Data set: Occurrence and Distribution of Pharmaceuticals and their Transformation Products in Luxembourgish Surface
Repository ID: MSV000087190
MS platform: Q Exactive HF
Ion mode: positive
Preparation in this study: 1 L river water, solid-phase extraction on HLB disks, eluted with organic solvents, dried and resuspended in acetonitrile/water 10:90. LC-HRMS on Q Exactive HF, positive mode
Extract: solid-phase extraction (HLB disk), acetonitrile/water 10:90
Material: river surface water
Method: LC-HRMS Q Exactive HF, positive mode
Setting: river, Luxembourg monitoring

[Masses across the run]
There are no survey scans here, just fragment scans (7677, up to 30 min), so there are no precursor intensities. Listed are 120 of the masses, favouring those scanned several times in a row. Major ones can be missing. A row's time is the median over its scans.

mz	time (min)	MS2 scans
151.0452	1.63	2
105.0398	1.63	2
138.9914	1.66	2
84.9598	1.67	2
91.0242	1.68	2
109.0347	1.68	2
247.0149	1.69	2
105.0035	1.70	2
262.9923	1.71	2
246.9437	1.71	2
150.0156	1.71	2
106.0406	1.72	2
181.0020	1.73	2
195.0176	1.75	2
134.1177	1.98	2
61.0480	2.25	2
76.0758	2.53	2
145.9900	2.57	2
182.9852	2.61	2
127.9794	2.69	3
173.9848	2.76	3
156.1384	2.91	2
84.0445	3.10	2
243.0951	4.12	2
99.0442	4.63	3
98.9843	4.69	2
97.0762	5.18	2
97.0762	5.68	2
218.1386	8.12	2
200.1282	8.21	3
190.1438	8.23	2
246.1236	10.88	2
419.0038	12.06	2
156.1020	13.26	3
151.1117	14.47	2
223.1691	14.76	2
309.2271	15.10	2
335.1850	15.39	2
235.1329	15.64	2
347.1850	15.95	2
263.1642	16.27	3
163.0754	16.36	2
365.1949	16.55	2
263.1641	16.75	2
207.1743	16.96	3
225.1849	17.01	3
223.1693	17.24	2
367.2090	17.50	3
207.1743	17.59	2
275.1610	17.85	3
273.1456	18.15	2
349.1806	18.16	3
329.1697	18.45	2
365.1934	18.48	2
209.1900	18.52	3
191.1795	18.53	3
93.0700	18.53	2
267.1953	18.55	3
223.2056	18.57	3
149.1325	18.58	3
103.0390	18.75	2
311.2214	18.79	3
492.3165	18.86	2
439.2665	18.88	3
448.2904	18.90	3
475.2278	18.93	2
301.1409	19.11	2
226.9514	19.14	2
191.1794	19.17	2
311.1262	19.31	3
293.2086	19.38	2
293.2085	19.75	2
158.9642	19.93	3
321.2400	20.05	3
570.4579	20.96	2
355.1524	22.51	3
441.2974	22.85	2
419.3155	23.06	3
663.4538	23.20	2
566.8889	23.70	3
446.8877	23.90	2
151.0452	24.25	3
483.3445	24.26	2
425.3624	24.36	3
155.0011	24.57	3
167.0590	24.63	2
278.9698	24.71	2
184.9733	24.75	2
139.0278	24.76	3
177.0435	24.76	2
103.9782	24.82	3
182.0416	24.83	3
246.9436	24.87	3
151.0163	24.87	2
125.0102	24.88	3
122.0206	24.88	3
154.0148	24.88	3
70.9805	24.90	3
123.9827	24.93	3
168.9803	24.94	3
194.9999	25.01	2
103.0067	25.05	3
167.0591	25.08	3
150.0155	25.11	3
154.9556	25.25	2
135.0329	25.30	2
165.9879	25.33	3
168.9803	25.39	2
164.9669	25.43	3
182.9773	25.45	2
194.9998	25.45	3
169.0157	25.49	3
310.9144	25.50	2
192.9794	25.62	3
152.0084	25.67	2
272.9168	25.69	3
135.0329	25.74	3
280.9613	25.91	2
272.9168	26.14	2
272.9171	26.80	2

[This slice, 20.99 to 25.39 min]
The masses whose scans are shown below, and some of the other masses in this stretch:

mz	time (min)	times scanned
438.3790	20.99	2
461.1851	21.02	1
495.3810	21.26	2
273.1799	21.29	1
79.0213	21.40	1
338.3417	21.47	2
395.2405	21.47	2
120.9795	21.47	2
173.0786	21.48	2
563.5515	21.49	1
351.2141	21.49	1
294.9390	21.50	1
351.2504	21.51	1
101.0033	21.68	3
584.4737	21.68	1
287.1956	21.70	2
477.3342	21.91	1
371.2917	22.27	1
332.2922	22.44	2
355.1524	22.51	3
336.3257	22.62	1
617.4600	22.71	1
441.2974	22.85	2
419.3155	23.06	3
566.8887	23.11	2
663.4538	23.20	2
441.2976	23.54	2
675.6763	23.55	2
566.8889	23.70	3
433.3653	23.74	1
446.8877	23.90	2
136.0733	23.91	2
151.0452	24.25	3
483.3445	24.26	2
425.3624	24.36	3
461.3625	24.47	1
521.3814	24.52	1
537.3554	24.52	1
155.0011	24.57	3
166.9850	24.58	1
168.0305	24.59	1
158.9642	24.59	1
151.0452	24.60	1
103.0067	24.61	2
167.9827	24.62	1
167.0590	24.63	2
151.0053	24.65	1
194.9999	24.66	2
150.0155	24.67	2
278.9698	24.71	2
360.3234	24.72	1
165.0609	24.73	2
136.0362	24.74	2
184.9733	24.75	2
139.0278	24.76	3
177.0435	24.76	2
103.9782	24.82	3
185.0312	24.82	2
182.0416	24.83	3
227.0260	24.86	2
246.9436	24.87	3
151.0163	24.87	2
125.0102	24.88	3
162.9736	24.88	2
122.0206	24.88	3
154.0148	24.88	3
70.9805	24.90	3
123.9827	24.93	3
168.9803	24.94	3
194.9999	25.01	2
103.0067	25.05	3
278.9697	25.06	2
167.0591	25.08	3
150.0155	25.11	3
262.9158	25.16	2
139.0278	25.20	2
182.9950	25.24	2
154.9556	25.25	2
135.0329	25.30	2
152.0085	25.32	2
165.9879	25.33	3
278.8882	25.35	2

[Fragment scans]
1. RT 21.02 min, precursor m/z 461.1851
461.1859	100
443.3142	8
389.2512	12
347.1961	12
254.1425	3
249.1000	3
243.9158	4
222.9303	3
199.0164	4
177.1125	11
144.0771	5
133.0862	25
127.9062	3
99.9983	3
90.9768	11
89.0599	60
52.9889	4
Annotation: Tentative formulas, best first: C22H29N4O5S+, score 0.16. Low-mass fragments fit 144.0771 C5H10N3O2+, 133.0862 C6H13O3+, 89.0599 C4H9O2+. Often a marker: 133.0862 (polyethylene glycol unit), 89.0599 (polyethylene glycol unit); isomers are possible.

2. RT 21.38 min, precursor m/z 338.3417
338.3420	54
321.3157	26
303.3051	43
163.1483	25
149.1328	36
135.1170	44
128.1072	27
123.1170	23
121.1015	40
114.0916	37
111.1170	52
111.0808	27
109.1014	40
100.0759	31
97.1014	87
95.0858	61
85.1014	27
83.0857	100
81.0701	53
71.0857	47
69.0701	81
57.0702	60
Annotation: Likely formula C22H43NO ([M+H]+, ion C22H44NO+). Class: Fatty Acyls.
Fragment ions:
  57.0702: C4H9+
  69.0701: C5H9+
  71.0857: C5H11+
  81.0701: C6H9+
  83.0857: C6H11+
  85.1014: C6H13+
  95.0858: C7H11+
  97.1014: C7H13+
  100.0759: C5H10NO+
  109.1014: C8H13+
  111.0808: C7H11O+
  111.1170: C8H15+
  114.0916: C6H12NO+
  121.1015: C9H13+
  123.1170: C9H15+
  128.1072: C7H14NO+
  135.1170: C10H15+
  149.1328: C11H17+
  163.1483: C12H19+
  303.3051: C22H39+ (loss of H2O + NH3)
  321.3157: C22H41O+ (loss of NH3)
  338.3420: C22H44NO+ precursor

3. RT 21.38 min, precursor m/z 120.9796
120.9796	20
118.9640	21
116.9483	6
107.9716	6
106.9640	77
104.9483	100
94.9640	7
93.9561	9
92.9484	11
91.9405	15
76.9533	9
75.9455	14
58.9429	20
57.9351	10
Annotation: Reads as inorganic or metal-containing ion.

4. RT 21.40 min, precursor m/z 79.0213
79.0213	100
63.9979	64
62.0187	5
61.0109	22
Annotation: Best structure, with high confidence: Dimethyl sulfoxide, C[S+](C)[O-] (C2H6OS, [M+H]+).
Ranked candidates for C2H6OS [M+H]+:
  Dimethyl sulfoxide, C[S+](C)[O-] (90%)
  none of these (10%)
Fragment ions:
  61.0109: C2H5S+ (loss of H2O)
  79.0213: C2H7OS+ precursor

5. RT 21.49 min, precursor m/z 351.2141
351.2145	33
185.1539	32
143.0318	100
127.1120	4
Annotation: Unassigned.

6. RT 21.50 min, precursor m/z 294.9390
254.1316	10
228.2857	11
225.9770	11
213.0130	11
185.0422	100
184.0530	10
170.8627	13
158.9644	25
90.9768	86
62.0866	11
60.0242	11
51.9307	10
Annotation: Reads as salt cluster ion.

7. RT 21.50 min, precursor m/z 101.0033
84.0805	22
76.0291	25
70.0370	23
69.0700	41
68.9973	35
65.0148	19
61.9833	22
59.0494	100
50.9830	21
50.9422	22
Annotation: Not annotated.

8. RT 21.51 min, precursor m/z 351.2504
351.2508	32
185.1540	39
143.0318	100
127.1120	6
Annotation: Tentatively 2-octanoyloxypropyl octanoate, CCCCCCCC(=O)OCC(C)OC(=O)CCCCCCC (C19H36O4, [M+Na]+).
Fragment ions:
  127.1120: C8H15O+
  143.0318: C4H8NaO4+
  185.1540: C11H21O2+ (loss of C8H15NaO2)
  351.2508: C19H36NaO4+ precursor

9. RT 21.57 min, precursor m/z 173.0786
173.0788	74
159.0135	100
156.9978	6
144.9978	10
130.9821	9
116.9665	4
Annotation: Ion formula probably C6H14NaO4+. This ion alone may not settle the call.

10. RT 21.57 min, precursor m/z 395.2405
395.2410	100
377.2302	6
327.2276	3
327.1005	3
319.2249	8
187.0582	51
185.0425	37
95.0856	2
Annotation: Ion formula probably C20H36NaO6+.
Fragment ions:
  95.0856: C7H11+
  185.0425: C6H10NaO5+
  187.0582: C6H12NaO5+
  319.2249: C18H32NaO3+ (loss of C2H4O3)
  377.2302: C20H34NaO5+ (loss of H2O)
  395.2410: C20H36NaO6+ precursor

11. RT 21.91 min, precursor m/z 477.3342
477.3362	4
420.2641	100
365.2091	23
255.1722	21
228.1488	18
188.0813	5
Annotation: Tentative formulas, best first: C30H46NaO3+, score 0.08.

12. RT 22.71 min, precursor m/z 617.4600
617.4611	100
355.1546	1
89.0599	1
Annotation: Tentatively CCCCCCCCCCCCOCCOCCOCCOCCOCCOCCOCCOCCOCCCC or a related isomer (C32H66O9, [M+Na]+). Class: Organooxygen compounds. This ion alone may not settle the call.

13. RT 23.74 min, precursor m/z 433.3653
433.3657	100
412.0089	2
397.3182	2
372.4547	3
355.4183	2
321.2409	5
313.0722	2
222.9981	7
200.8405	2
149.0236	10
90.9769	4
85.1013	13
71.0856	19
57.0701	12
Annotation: Low-mass fragments fit 85.1013 C6H13+, 71.0856 C5H11+, 57.0701 C4H9+.

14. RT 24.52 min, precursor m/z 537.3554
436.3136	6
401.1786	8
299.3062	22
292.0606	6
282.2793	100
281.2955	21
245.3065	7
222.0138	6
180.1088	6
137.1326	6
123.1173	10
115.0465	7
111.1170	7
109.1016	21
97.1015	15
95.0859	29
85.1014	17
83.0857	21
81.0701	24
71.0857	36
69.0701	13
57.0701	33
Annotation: Composition C29H54KO6+; not identified further. Class: Glycerolipids. This ion alone may not settle the call.
Fragment ions:
  57.0701: C4H9+
  69.0701: C5H9+
  71.0857: C5H11+
  81.0701: C6H9+
  83.0857: C6H11+
  85.1014: C6H13+
  95.0859: C7H11+
  97.1015: C7H13+
  109.1016: C8H13+
  111.1170: C8H15+
  123.1173: C9H15+
  137.1326: C10H17+

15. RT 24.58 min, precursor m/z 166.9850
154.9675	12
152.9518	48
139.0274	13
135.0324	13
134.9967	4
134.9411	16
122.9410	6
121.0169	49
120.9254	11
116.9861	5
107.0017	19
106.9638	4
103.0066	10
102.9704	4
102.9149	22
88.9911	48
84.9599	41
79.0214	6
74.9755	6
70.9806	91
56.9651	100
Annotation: Reads as inorganic or metal-containing ion.

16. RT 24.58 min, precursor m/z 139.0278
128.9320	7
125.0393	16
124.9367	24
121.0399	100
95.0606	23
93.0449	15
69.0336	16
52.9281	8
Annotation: Low-mass fragments fit 69.0336 C4H5O+.

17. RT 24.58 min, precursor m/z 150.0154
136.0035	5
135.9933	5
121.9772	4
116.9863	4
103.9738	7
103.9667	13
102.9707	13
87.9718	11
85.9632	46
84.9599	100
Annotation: Reads as inorganic or metal-containing ion.

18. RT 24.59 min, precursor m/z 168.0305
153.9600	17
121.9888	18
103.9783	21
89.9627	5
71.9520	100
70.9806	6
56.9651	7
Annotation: Reads as inorganic or metal-containing ion.

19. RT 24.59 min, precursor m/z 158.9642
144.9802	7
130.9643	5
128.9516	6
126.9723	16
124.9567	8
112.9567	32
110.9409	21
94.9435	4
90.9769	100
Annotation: Reads as salt cluster ion.

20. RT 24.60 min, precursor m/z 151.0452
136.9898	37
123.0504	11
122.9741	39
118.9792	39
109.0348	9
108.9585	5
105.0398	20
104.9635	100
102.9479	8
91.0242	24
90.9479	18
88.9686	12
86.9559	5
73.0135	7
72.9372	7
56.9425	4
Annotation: Precursor loses CO to 123.0504, CH2O2 to 105.0398, C2H4O2 to 91.0242.

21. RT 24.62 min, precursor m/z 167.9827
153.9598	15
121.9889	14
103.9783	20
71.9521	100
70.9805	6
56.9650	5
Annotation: Reads as inorganic or metal-containing ion.

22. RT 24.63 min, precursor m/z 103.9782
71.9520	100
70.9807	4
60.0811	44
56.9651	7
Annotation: Reads as inorganic or metal-containing ion.

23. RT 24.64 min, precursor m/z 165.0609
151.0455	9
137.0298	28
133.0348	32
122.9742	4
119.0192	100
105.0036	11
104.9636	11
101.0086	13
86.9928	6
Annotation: Reads as magnesium adduct ion (MgC4H13O5+).

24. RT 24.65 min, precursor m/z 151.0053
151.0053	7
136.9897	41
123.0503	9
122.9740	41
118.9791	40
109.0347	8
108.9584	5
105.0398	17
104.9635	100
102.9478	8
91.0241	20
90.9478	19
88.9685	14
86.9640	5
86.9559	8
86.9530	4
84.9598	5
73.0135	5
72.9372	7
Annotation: Reads as iron adduct ion (FeC3H11O3+).

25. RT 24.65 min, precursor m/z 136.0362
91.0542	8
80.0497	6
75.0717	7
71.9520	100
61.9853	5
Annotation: Low-mass fragments fit 80.0497 C5H6N+.

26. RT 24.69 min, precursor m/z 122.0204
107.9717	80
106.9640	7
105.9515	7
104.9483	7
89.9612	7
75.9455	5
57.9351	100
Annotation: Reads as inorganic or metal-containing ion.

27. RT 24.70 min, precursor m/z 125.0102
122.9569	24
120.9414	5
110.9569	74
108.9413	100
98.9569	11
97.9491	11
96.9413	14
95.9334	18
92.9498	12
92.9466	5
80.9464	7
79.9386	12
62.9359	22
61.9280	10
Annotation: Reads as inorganic or metal-containing ion.

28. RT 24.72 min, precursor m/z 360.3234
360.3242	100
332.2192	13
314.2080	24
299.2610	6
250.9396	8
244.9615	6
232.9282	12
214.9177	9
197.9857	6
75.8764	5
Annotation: Composition C22H43NNaO+; not identified further. This ion alone may not settle the call.

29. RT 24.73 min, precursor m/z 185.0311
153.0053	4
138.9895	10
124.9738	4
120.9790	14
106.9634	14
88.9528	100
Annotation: Reads as inorganic or metal-containing ion.

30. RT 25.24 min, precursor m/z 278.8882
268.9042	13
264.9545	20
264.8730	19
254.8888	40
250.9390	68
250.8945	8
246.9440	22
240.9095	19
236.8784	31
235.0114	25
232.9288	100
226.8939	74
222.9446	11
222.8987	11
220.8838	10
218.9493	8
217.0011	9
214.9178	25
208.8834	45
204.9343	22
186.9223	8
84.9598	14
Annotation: Reads as inorganic or metal-containing ion.

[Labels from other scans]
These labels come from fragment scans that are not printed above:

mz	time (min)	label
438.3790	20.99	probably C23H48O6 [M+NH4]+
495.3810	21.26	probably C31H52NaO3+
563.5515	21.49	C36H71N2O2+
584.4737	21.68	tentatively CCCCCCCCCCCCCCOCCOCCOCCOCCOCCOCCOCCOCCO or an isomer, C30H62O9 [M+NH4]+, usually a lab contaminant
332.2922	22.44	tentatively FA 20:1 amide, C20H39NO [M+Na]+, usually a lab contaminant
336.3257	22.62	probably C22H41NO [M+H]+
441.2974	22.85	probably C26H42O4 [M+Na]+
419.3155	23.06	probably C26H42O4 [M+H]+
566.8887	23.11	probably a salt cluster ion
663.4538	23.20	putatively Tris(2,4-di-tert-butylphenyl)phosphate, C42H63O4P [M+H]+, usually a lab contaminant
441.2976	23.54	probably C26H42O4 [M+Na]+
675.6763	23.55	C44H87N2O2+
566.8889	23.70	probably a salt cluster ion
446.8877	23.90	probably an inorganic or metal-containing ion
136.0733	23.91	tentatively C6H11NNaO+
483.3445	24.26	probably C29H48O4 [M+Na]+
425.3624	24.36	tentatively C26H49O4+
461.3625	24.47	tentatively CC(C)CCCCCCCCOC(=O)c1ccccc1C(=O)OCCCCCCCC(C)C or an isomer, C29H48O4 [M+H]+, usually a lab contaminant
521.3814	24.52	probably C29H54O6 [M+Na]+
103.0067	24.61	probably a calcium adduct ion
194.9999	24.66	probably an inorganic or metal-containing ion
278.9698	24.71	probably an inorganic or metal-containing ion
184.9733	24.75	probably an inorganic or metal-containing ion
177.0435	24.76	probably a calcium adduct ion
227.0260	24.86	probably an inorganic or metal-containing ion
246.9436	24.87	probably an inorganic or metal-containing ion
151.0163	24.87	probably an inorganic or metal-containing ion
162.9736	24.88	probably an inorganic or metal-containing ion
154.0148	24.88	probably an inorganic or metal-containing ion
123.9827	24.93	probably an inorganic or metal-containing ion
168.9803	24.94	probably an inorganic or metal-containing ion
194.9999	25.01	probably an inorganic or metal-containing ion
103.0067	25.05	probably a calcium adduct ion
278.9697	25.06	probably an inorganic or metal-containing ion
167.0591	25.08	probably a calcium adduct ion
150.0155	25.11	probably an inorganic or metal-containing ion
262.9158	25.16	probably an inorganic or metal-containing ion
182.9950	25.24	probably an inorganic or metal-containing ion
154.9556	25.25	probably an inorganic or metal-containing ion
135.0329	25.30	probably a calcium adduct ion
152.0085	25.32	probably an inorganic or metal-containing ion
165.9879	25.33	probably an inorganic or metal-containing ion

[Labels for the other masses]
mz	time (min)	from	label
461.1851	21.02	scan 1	unknown
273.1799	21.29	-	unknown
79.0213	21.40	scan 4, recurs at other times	Dimethyl sulfoxide, C2H6OS [M+H]+, usually a lab contaminant (perhaps background, or a peak's tail)
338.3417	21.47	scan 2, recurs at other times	probably C22H43NO [M+H]+ (perhaps background, or a peak's tail)
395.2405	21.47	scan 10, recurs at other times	tentatively C20H36NaO6+ (perhaps background, or a peak's tail)
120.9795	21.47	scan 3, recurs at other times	probably an inorganic or metal-containing ion (perhaps background, or a peak's tail)
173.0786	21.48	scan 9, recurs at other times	tentatively C6H14NaO4+ (perhaps background, or a peak's tail)
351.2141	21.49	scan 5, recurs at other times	unknown (perhaps background, or a peak's tail)
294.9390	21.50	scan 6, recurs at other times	probably a salt cluster ion (perhaps background, or a peak's tail)
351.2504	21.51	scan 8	tentatively 2-octanoyloxypropyl octanoate, C19H36O4 [M+Na]+, usually a lab contaminant
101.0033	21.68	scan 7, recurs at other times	unknown (perhaps background, or a peak's tail)
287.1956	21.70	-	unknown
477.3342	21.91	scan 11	unknown
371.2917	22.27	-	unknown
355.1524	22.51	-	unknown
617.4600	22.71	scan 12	tentatively CCCCCCCCCCCCOCCOCCOCCOCCOCCOCCOCCOCCOCCCC or an isomer, C32H66O9 [M+Na]+, usually a lab contaminant
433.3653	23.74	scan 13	unknown
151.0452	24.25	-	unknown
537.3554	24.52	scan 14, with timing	probably [M+K]+ of the molecule that gives 521.3814 (C29H54O6)
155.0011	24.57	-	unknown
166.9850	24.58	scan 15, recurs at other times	probably an inorganic or metal-containing ion (perhaps background, or a peak's tail)
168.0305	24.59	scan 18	probably an inorganic or metal-containing ion
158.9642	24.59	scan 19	probably a salt cluster ion
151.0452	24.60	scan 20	unknown
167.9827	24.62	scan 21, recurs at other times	probably an inorganic or metal-containing ion (perhaps background, or a peak's tail)
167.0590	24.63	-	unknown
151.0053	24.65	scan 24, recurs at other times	probably an iron adduct ion (perhaps background, or a peak's tail)
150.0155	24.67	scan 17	probably an inorganic or metal-containing ion
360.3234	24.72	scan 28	probably C22H43NNaO+
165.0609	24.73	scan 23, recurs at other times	probably a magnesium adduct ion (perhaps background, or a peak's tail)
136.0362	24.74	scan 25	unknown
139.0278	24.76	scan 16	unknown
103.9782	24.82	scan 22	probably an inorganic or metal-containing ion
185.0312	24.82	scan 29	probably an inorganic or metal-containing ion
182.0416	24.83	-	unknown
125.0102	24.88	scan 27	probably an inorganic or metal-containing ion
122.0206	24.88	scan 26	probably an inorganic or metal-containing ion
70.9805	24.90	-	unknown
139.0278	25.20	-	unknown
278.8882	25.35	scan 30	probably an inorganic or metal-containing ion

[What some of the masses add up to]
- At 24.52 min, 2 masses probably come from one molecule, C29H54O6: 521.3814 [M+Na]+ and 537.3554 [M+K]+.